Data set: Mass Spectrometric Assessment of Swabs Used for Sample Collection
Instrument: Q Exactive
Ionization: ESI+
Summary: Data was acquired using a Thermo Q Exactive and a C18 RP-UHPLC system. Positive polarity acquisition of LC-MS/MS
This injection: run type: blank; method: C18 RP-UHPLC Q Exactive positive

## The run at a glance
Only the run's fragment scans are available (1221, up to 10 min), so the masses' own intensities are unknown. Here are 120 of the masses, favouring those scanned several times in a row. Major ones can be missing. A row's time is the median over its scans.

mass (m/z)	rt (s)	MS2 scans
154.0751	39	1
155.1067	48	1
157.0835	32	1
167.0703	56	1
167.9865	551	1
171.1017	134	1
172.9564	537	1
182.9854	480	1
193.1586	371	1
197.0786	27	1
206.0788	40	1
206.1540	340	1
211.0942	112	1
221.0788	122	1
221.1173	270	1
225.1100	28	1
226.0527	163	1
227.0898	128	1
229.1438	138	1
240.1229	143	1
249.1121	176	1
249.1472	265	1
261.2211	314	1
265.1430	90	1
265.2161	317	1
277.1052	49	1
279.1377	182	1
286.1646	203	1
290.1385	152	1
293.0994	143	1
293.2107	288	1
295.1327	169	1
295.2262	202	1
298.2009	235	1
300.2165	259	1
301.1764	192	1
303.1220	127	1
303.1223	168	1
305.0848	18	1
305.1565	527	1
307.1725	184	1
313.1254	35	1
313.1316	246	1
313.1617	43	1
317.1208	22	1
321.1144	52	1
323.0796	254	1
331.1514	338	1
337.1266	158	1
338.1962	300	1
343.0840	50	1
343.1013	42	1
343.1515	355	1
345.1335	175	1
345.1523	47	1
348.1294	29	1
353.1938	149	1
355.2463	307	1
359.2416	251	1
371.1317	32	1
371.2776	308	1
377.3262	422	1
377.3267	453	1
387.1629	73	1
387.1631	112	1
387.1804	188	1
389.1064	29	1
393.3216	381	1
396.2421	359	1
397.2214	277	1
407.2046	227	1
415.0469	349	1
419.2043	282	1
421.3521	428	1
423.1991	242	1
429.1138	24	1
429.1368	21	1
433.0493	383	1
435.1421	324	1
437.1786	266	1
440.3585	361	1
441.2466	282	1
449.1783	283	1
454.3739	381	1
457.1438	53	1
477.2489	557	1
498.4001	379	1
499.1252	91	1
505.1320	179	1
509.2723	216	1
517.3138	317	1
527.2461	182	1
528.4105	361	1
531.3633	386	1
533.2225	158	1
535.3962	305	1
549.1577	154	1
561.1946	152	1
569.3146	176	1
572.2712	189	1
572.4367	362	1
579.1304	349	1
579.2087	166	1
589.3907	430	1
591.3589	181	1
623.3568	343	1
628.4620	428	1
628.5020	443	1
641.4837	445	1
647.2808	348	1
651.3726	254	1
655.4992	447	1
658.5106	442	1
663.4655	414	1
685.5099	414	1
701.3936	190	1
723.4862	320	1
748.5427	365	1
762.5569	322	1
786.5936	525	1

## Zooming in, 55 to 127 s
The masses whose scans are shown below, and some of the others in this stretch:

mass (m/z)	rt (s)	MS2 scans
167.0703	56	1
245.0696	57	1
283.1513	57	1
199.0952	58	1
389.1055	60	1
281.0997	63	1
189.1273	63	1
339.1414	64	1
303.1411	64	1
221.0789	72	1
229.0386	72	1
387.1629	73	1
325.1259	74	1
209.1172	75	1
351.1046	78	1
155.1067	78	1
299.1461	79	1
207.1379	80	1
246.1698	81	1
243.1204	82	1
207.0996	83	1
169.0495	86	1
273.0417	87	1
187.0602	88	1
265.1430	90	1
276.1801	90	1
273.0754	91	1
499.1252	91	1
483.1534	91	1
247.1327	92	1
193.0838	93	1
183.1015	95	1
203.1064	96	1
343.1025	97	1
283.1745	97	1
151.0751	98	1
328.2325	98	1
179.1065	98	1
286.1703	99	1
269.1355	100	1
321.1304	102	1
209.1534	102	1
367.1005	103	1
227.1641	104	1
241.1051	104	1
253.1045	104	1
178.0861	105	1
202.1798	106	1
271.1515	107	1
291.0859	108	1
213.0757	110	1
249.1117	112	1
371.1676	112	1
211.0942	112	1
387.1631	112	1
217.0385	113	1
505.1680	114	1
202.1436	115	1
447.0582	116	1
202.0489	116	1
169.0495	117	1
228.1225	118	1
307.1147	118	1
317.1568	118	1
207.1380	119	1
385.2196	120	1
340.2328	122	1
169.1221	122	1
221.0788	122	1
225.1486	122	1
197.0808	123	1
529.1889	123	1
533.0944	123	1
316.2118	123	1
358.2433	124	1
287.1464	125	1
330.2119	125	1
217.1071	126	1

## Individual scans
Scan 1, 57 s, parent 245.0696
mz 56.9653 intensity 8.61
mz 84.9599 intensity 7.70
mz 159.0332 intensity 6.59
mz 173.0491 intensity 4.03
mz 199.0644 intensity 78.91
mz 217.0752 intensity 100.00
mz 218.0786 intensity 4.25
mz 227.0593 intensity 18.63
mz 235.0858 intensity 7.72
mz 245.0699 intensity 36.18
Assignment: Likely metal adduct ion. Confidence 0.85.

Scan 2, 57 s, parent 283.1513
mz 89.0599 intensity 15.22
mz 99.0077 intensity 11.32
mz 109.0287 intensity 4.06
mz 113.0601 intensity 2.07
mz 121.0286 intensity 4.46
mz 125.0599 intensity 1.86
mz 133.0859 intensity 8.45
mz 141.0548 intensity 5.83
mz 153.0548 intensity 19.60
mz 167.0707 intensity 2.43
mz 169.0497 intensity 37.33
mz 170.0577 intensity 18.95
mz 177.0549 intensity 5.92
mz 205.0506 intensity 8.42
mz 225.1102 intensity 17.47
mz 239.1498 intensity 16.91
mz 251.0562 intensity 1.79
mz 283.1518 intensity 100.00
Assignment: Best ion formula, uncertain: C13H24NaO5+. This spectrum alone may not be enough to confirm it.

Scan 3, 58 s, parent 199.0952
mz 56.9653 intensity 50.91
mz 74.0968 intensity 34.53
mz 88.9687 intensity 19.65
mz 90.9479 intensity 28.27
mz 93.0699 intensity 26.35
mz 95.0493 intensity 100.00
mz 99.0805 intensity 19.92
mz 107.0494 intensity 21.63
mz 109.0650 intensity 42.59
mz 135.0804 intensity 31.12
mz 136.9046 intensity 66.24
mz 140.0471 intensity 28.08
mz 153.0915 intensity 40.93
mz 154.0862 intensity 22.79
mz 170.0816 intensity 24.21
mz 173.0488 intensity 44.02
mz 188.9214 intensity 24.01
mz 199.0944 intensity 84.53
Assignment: Mass differences fit CH2O2 + H2O to 135.0804. Fragments with one fitting formula: 170.0816 C8H12NO3+, 109.0650 C7H9O+, 107.0494 C7H7O+, 99.0805 C6H11O+, 95.0493 C6H7O+, 93.0699 C7H9+.

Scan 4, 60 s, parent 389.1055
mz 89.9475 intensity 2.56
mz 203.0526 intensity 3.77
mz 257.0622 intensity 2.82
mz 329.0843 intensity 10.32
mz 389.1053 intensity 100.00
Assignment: The ion is C14H22NaO11+. Confidence 0.92.
Fragment ions: 203.0526 C6H12NaO6+ loss of C8H10O5 | 257.0622 C9H14NaO7+ loss of C5H8O4 | 329.0843 C12H18NaO9+ loss of C2H4O2 | 389.1053 C14H22NaO11+ (precursor)

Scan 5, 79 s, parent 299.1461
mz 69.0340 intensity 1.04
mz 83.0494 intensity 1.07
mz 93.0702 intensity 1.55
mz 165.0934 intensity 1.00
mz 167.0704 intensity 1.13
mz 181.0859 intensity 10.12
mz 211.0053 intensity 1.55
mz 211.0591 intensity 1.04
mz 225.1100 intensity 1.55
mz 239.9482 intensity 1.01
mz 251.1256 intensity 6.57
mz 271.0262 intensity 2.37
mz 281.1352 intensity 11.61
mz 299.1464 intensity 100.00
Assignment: Best ion formula, uncertain: C13H24NaO6+. Confidence 0.79.
Fragment ions: 69.0340 C4H5O+ | 83.0494 C5H7O+ | 93.0702 C7H9+ | 181.0859 C10H13O3+ | 225.1100 C10H18NaO4+ loss of C3H6O2 | 251.1256 C12H20NaO4+ loss of CH4O2 | 281.1352 C13H22NaO5+ loss of H2O | 299.1464 C13H24NaO6+ (precursor)

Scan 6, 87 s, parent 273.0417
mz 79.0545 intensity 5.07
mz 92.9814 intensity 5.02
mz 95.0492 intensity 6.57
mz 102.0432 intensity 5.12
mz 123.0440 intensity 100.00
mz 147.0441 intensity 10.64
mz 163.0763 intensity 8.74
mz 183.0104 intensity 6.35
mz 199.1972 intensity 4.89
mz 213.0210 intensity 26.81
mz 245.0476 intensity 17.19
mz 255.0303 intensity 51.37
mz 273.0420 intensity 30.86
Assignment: Mass differences fit CO to 245.0476, C2H4O2 to 213.0210. Ranked ion formulas (unconfirmed): C8H11F2O8+ 0.57; C5H14N4O5PS+ 0.32. Top candidate: [M+H]+ of C8H10F2O8. Assuming C8H11F2O8+: peaks explained: 255.0303 C8H9F2O7+, 245.0476 C7H11F2O7+, 213.0210 C6H7F2O6+, 183.0104 C5H5F2O5+, 123.0440 C7H7O2+, 95.0492 C6H7O+.

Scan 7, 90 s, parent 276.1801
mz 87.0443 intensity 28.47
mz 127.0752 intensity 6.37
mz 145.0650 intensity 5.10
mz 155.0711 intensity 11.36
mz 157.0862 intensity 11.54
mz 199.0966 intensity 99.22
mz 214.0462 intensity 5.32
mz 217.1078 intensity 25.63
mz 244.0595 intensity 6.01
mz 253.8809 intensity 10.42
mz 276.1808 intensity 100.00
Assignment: Ion C13H26NO5+, likely [M]+ of C13H26NO5; structure open. Confidence 0.70.
Possible structures for C13H26NO5 [M]+ (probability): C[N+](C)(C)CCOC(=O)CC(O)CCCCC(=O)O (in silico): 13% | not listed: 87%
Fragment ions: 87.0443 C4H7O2+ loss of C9H19NO3 | 127.0752 C7H11O2+ loss of C6H15NO3 | 145.0650 C10H9O+ | 157.0862 C8H13O3+ loss of C5H13NO2 | 199.0966 C10H15O4+ | 217.1078 C10H17O5+ loss of C3H9N | 276.1808 C13H26NO5+ (precursor)

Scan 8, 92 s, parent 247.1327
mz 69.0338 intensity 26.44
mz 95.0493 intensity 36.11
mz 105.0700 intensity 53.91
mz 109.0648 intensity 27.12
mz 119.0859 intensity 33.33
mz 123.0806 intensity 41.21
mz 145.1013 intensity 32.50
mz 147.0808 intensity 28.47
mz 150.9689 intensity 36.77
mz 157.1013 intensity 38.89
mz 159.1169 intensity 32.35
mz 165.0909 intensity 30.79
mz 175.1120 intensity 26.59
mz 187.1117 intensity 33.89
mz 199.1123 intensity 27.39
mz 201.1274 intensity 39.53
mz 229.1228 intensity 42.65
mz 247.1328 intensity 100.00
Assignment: The ion is C15H19O3+. Confidence 1.00. Class: Prenol lipids.
Fragment ions: 69.0338 C4H5O+ loss of C11H14O2 | 95.0493 C6H7O+ loss of C9H12O2 | 105.0700 C8H9+ loss of C7H10O3 | 109.0648 C7H9O+ loss of C8H10O2 | 119.0859 C9H11+ loss of C6H8O3 | 123.0806 C8H11O+ loss of C7H8O2 | 145.1013 C11H13+ loss of C4H6O3 | 147.0808 C10H11O+ loss of C5H8O2 | 157.1013 C12H13+ loss of C3H6O3 | 159.1169 C12H15+ loss of C3H4O3 | 165.0909 C10H13O2+ loss of C5H6O | 175.1120 C12H15O+ loss of C3H4O2 | 187.1117 C13H15O+ loss of C2H4O2 | 199.1123 C14H15O+ loss of CH4O2 | 201.1274 C14H17O+ loss of CH2O2 | 229.1228 C15H17O2+ loss of H2O | 247.1328 C15H19O3+ (precursor)

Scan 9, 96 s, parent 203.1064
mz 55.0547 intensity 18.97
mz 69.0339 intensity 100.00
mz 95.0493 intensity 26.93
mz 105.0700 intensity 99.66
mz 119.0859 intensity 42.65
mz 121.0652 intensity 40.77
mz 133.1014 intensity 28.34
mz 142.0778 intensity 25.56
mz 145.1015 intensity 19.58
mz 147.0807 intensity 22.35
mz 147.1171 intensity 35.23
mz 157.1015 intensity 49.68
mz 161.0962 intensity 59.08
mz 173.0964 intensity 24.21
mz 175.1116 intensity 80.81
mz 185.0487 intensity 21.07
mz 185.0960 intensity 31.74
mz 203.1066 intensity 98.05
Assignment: The ion is C13H15O2+. Confidence 1.00.
Fragment ions: 55.0547 C4H7+ loss of C9H8O2 | 69.0339 C4H5O+ loss of C9H10O | 95.0493 C6H7O+ loss of C7H8O | 105.0700 C8H9+ loss of C5H6O2 | 119.0859 C9H11+ loss of C4H4O2 | 121.0652 C8H9O+ loss of C5H6O | 133.1014 C10H13+ loss of C3H2O2 | 142.0778 C11H10+• | 145.1015 C11H13+ loss of C2H2O2 | 147.0807 C10H11O+ loss of C3H4O | 147.1171 C11H15+ loss of C2O2 | 157.1015 C12H13+ loss of CH2O2 | 161.0962 C11H13O+ loss of C2H2O | 173.0964 C12H13O+ loss of CH2O | 175.1116 C12H15O+ loss of CO | 185.0960 C13H13O+ loss of H2O | 203.1066 C13H15O2+ (precursor)

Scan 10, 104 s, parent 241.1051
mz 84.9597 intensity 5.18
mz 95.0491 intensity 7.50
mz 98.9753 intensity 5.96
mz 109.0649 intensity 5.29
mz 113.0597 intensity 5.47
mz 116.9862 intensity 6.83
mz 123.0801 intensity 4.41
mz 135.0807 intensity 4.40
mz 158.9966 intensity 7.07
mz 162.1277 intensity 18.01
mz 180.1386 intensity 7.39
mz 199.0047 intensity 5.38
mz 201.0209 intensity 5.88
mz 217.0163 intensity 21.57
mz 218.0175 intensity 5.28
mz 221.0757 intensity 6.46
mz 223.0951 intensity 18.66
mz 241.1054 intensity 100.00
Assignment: Mass differences fit H2O to 223.0951.

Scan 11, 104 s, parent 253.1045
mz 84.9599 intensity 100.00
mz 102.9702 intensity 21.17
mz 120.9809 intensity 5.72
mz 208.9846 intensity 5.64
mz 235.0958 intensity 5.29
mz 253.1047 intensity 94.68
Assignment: Likely inorganic or metal-containing ion. Confidence 0.80.

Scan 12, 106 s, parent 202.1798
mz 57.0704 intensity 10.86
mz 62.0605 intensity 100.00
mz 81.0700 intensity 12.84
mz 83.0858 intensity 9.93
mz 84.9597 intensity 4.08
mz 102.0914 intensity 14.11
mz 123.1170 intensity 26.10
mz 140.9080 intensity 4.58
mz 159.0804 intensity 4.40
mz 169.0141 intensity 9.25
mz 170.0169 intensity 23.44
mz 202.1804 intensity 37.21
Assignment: Likely 4-Hydroxy-1-(2-hydroxyethyl)-2,2,6,6-tetramethylpiperidine, CC1(C)CC(O)CC(C)(C)N1CCO (C11H23NO2, [M+H]+). Confidence 0.82.
Possible structures for C11H23NO2 [M+H]+ (probability): 4-Hydroxy-1-(2-hydroxyethyl)-2,2,6,6-tetramethylpiperidine, CC1(C)CC(O)CC(C)(C)N1CCO: 82% | not listed: 18%
Fragment ions: 57.0704 C4H9+ loss of C7H15NO2 | 62.0605 C2H8NO+ loss of C9H16O | 81.0700 C6H9+ | 83.0858 C6H11+ loss of C5H13NO2 | 102.0914 C5H12NO+ loss of C6H12O | 123.1170 C9H15+ | 202.1804 C11H24NO2+ (precursor)

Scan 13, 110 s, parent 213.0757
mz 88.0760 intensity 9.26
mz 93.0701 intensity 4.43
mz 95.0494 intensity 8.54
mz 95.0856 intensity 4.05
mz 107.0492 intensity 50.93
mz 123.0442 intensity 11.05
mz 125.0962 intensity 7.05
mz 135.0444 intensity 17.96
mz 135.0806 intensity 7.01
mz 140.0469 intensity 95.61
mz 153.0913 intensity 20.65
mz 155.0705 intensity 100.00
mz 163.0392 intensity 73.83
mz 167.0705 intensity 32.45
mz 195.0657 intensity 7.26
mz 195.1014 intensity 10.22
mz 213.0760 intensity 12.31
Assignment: Likely Danielone, COc1cc(C(=O)CO)cc(OC)c1O (C10H12O5, [M+H]+). Confidence 0.74. Class: Organooxygen compounds.
Possible structures for C10H12O5 [M+H]+ (probability): Danielone, COc1cc(C(=O)CO)cc(OC)c1O: 74% | not listed: 26%
Fragment ions: 93.0701 C7H9+ loss of C3H4O5 | 95.0494 C6H7O+ loss of C4H6O4 | 95.0856 C7H11+ loss of C3H2O5 | 107.0492 C7H7O+ loss of C3H6O4 | 123.0442 C7H7O2+ loss of C3H6O3 | 125.0962 C8H13O+ loss of C2O4 | 135.0444 C8H7O2+ methylenedioxybenzyl or methoxybenzoyl | 135.0806 C9H11O+ loss of CH2O4 | 140.0469 C7H8O3+• | 155.0705 C8H11O3+ (piece *c1cc(OC)c(O)c(OC)c1) | 163.0392 C9H7O3+ | 167.0705 C9H11O3+ loss of CH2O2 | 195.0657 C10H11O4+ loss of H2O | 213.0760 C10H13O5+ (precursor)

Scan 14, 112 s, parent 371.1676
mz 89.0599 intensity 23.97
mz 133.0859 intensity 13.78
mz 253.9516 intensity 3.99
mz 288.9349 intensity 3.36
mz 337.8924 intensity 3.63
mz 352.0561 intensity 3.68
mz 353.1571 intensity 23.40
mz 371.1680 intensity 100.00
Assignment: Best ion formula, uncertain: C16H28NaO8+. Confidence 0.90.
Fragment ions: 89.0599 C4H9O2+ | 133.0859 C6H13O3+ | 353.1571 C16H26NaO7+ loss of H2O | 371.1680 C16H28NaO8+ (precursor)

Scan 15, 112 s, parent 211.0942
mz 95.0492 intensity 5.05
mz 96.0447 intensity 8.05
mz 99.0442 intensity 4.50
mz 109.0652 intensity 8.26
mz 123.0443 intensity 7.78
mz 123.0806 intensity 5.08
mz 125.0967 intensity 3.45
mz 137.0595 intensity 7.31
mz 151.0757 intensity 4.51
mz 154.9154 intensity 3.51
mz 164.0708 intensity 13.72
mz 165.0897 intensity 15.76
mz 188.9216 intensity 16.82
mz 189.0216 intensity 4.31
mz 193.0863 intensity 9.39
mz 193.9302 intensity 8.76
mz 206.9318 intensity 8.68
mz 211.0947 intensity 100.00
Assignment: Best ion formula, uncertain: C9H16NaO4+. This spectrum alone may not be enough to confirm it.

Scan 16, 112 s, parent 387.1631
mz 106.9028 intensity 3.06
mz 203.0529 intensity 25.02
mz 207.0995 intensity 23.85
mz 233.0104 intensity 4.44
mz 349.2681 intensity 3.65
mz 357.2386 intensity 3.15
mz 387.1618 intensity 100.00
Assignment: Best ion formula, uncertain: C16H28NaO9+. This scan alone may not settle the call. Confidence 0.71.
Fragment ions: 203.0529 C6H12NaO6+ loss of C10H16O3 | 207.0995 C10H16NaO3+ loss of C6H12O6 | 387.1618 C16H28NaO9+ (precursor)

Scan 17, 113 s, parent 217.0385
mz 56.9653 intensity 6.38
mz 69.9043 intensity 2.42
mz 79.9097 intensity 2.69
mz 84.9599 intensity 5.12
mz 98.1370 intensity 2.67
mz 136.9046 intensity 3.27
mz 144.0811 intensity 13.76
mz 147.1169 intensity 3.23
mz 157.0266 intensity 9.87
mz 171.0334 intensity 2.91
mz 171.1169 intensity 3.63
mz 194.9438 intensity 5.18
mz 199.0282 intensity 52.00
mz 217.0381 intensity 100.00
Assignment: Likely metal adduct ion. Confidence 0.60.

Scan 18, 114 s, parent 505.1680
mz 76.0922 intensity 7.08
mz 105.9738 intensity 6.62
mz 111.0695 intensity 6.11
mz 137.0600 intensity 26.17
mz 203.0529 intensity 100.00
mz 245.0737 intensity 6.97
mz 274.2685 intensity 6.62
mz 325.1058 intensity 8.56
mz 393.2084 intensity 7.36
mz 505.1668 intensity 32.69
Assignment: Tentatively Hovetrichoside A, COc1cc(C(CO)C(OC2OC(CO)C(O)C(O)C2O)c2ccc(O)c(OC)c2)ccc1O or a related isomer (C23H30O11, [M+Na]+). Confidence 0.59. Class: Stilbenes.
Fragment ions: 137.0600 C8H9O2+ | 203.0529 C6H12NaO6+ | 325.1058 C17H18NaO5+ loss of C6H12O6 | 505.1668 C23H30NaO11+ (precursor)

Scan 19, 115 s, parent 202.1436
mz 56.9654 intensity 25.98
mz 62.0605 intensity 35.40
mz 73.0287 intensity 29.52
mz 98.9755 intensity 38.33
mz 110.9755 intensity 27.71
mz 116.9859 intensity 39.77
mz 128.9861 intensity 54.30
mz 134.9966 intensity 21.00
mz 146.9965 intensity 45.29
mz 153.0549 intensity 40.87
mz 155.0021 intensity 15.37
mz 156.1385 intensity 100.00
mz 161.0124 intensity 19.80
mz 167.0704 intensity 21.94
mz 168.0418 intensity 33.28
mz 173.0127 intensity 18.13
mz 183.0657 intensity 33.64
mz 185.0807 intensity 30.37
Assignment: Ion C10H20NO3+, likely [M+H]+ of C10H19NO3; structure open. Much of the strong signal is not assigned to this ion.

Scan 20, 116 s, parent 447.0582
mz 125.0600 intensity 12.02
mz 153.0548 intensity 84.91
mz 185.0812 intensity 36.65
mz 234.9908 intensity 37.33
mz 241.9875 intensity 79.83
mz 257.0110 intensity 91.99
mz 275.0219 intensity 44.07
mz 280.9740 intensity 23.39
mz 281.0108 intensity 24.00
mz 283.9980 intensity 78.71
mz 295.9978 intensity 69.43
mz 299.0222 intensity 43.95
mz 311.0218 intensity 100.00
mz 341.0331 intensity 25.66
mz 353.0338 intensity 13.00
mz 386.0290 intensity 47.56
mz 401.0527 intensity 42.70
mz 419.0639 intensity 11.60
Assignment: Mass differences fit CO to 419.0639, CH2O2 to 401.0527. Fragments with one fitting formula: 153.0548 C8H9O3+, 125.0600 C7H9O2+. Ranked ion formulas (unconfirmed): C17H19O12S+ 0.17; C20H16ClN2O8+ 0.13.

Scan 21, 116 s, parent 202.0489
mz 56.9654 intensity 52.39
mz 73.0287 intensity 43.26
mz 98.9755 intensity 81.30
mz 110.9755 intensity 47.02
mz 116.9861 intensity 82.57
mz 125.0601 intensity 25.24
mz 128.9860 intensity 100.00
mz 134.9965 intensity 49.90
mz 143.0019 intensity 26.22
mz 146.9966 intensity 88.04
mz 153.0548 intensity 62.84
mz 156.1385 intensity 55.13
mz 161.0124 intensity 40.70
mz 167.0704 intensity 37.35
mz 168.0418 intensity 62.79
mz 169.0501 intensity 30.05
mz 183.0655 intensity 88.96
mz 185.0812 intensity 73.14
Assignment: Fragments with one fitting formula: 153.0548 C8H9O3+, 125.0601 C7H9O2+, 73.0287 C3H5O2+.

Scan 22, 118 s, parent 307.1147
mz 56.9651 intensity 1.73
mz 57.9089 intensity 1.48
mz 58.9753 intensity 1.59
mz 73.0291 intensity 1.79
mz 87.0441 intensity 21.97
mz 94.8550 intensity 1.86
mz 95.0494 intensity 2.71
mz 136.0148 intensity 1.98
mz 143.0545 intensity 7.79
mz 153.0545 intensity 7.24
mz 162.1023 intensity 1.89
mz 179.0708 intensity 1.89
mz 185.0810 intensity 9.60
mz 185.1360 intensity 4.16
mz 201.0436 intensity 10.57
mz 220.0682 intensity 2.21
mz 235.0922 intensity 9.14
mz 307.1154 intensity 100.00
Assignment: Best ion formula, uncertain: C14H20NaO6+. This scan alone may not settle the call. Confidence 0.72.
Fragment ions: 73.0291 C3H5O2+ | 87.0441 C4H7O2+ | 95.0494 C6H7O+ | 153.0545 C8H9O3+ loss of C6H11NaO3 | 179.0708 C10H11O3+ loss of C4H9NaO3 | 185.0810 C9H13O4+ loss of C5H7NaO2 | 307.1154 C14H20NaO6+ (precursor)

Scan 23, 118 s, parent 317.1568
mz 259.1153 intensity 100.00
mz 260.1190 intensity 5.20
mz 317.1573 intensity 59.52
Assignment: Best ion formula, uncertain: C13H26NaO7+. Confidence 0.66.
Fragment ions: 259.1153 C10H20NaO6+ loss of C3H6O | 317.1573 C13H26NaO7+ (precursor)

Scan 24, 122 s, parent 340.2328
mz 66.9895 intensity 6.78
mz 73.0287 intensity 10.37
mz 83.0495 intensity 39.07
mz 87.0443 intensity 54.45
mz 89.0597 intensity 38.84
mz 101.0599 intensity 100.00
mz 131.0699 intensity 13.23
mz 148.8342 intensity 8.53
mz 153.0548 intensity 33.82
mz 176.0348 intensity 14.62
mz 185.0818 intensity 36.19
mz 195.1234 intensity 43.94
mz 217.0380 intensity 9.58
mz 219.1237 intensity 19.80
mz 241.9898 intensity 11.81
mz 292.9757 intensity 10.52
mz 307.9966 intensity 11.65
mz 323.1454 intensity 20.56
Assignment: Best ion formula, uncertain: C15H34NO7+. Confidence 0.68.
Fragment ions: 73.0287 C3H5O2+ | 83.0495 C5H7O+ | 87.0443 C4H7O2+ | 89.0597 C4H9O2+ | 101.0599 C5H9O2+ | 131.0699 C6H11O3+ | 153.0548 C8H9O3+ | 185.0818 C9H13O4+ | 195.1234 C8H19O5+ loss of C7H15NO2

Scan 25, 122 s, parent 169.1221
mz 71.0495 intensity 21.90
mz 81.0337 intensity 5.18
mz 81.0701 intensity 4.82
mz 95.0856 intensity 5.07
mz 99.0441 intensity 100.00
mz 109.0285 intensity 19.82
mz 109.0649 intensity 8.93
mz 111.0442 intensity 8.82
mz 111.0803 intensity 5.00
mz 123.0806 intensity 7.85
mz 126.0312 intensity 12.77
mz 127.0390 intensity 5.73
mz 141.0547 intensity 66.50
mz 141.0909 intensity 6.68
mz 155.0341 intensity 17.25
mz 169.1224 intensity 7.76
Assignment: Ion C10H17O2+, likely [M+H]+ of C10H16O2; structure open. Confidence 0.85.
Fragment ions: 71.0495 C4H7O+ loss of C6H10O | 81.0337 C5H5O+ loss of C5H12O | 81.0701 C6H9+ loss of C4H8O2 | 95.0856 C7H11+ loss of C3H6O2 | 99.0441 C5H7O2+ loss of C5H10 | 109.0649 C7H9O+ loss of C3H8O | 111.0442 C6H7O2+ loss of C4H10 | 111.0803 C7H11O+ loss of C3H6O | 123.0806 C8H11O+ loss of C2H6O | 141.0909 C8H13O2+ loss of C2H4 | 169.1224 C10H17O2+ (precursor)

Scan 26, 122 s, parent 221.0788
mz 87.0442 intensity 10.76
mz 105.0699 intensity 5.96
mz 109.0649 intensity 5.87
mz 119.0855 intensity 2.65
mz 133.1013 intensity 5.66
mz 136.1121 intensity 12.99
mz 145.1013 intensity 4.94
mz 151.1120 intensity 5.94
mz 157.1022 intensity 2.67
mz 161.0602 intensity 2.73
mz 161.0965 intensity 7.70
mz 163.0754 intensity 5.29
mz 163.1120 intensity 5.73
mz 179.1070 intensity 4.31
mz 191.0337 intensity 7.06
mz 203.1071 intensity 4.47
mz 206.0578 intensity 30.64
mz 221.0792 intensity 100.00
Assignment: Best ion formula, uncertain: C10H14NaO4+. This scan alone may not settle the call.

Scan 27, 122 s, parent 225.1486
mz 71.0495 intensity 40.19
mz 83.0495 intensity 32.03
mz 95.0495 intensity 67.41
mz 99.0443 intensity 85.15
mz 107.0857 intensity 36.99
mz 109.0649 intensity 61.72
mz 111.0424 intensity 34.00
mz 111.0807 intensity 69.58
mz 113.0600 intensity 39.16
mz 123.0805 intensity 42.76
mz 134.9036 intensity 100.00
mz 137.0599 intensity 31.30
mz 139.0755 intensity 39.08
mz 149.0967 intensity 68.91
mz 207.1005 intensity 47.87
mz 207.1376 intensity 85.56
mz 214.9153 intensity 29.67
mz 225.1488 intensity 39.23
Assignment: Ion C13H21O3+, likely [M+H]+ of C13H20O3; structure open. Confidence 0.92.
Fragment ions: 71.0495 C4H7O+ loss of C9H14O2 | 83.0495 C5H7O+ loss of C8H14O2 | 95.0495 C6H7O+ loss of C7H14O2 | 99.0443 C5H7O2+ loss of C8H14O | 107.0857 C8H11+ loss of C5H10O3 | 109.0649 C7H9O+ loss of C6H12O2 | 111.0807 C7H11O+ loss of C6H10O2 | 113.0600 C6H9O2+ loss of C7H12O | 123.0805 C8H11O+ loss of C5H10O2 | 137.0599 C8H9O2+ loss of C5H12O | 139.0755 C8H11O2+ loss of C5H10O | 149.0967 C10H13O+ loss of C3H8O2 | 207.1376 C13H19O2+ loss of H2O | 225.1488 C13H21O3+ (precursor)

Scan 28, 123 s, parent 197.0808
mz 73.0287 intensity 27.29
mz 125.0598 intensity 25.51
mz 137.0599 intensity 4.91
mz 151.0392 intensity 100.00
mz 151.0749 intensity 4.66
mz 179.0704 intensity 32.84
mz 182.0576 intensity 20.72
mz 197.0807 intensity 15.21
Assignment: [M+H]+ of C10H12O4; best candidate, uncertain: beta-Hydroxypropiovanillone, COc1cc(C(=O)CCO)ccc1O. Confidence 0.57. Class: Organooxygen compounds.
Possible structures for C10H12O4 [M+H]+ (probability): beta-Hydroxypropiovanillone, COc1cc(C(=O)CCO)ccc1O: 57% | 3-hydroxy-1-(3-hydroxy-4-methoxyphenyl)propan-1-one, COc1ccc(C(=O)CCO)cc1O: 3% | not listed: 40%
Fragment ions: 73.0287 C3H5O2+ loss of C7H8O2 | 125.0598 C7H9O2+ loss of C3H4O2 | 137.0599 C8H9O2+ loss of C2H4O2 | 151.0392 C8H7O3+ loss of C2H6O | 151.0749 C9H11O2+ loss of CH2O2 | 179.0704 C10H11O3+ loss of H2O | 182.0576 C9H10O4+• | 197.0807 C10H13O4+ (precursor)

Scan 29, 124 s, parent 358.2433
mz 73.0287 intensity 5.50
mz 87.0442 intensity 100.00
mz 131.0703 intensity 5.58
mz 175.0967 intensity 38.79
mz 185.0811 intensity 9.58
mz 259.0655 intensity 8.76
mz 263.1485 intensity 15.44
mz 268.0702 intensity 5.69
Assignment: Fragments with one fitting formula: 131.0703 C6H11O3+, 87.0442 C4H7O2+, 73.0287 C3H5O2+.

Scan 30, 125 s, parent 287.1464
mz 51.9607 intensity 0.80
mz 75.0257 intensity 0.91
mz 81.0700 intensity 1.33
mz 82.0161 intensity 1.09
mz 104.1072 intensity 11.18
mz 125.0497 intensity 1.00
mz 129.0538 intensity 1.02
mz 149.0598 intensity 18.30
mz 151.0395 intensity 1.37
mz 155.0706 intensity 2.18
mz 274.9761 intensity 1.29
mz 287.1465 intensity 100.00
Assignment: Fragments with one fitting formula: 104.1072 C5H14NO+, 81.0700 C6H9+.

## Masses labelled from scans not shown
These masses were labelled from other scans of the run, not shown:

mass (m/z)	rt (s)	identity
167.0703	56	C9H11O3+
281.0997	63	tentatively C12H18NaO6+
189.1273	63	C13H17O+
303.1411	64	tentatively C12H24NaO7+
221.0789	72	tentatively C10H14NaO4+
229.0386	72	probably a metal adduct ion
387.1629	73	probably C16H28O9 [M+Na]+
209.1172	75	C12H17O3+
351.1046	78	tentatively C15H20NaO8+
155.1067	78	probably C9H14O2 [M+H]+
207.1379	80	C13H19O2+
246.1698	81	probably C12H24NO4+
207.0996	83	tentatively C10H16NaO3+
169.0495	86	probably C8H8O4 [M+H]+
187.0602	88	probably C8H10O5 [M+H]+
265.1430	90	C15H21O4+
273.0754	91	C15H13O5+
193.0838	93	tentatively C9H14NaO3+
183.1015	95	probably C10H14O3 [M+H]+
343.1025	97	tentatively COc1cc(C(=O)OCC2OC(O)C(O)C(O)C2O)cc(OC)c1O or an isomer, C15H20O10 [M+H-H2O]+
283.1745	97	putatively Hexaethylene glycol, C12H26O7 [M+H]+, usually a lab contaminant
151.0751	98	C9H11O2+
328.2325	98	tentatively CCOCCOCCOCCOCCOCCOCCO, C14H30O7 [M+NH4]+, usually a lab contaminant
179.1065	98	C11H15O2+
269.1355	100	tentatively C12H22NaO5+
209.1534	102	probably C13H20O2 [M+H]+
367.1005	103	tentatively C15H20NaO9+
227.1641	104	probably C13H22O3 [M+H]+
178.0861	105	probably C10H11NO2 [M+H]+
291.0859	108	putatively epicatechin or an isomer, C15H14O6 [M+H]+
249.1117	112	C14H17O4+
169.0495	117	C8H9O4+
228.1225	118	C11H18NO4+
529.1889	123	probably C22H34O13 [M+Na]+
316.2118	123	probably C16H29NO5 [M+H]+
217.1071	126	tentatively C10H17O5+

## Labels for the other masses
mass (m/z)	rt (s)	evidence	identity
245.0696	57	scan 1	probably a metal adduct ion
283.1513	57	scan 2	tentatively C13H24NaO5+
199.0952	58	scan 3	unlabelled
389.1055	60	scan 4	C14H22NaO11+
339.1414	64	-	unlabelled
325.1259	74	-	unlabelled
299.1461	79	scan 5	tentatively C13H24NaO6+
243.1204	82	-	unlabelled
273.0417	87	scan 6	unlabelled
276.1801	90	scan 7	probably C13H26NO5 [M]+
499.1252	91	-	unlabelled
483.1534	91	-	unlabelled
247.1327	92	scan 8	C15H19O3+
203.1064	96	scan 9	C13H15O2+
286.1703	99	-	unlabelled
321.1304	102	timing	probably [M+K]+ of the molecule that gives 283.1745 (putatively Hexaethylene glycol), usually a lab contaminant
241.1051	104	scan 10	unlabelled
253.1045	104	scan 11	probably an inorganic or metal-containing ion
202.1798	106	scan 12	likely 4-Hydroxy-1-(2-hydroxyethyl)-2,2,6,6-tetramethylpiperidine, C11H23NO2 [M+H]+, usually a lab contaminant
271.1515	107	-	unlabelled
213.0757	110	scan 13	likely Danielone, C10H12O5 [M+H]+
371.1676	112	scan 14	tentatively C16H28NaO8+
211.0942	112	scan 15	tentatively C9H16NaO4+
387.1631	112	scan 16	tentatively C16H28NaO9+
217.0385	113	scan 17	probably a metal adduct ion
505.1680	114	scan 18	tentatively Hovetrichoside A or an isomer, C23H30O11 [M+Na]+
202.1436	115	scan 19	probably C10H19NO3 [M+H]+ (the spectrum may be mixed)
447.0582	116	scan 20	unlabelled
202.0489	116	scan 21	unlabelled
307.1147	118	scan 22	tentatively C14H20NaO6+
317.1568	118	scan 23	tentatively C13H26NaO7+
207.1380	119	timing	probably [M+H-H2O]+ of the molecule that gives 225.1486 (C13H20O3)
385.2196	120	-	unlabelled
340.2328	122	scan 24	tentatively C15H34NO7+
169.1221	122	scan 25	probably C10H16O2 [M+H]+
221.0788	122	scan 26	tentatively C10H14NaO4+
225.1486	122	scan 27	probably C13H20O3 [M+H]+
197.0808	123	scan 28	tentatively beta-Hydroxypropiovanillone, C10H12O4 [M+H]+
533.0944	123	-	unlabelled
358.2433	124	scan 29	unlabelled
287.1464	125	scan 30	unlabelled
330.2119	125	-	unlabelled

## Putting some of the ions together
- At 97 s, 2 masses probably come from one molecule, putatively Hexaethylene glycol (C12H26O7), usually a lab contaminant: 283.1745 [M+H]+ and 321.1304 [M+K]+.
- At 122 s, 2 masses probably come from one molecule, C13H20O3: 225.1486 [M+H]+ and 207.1380 [M+H-H2O]+.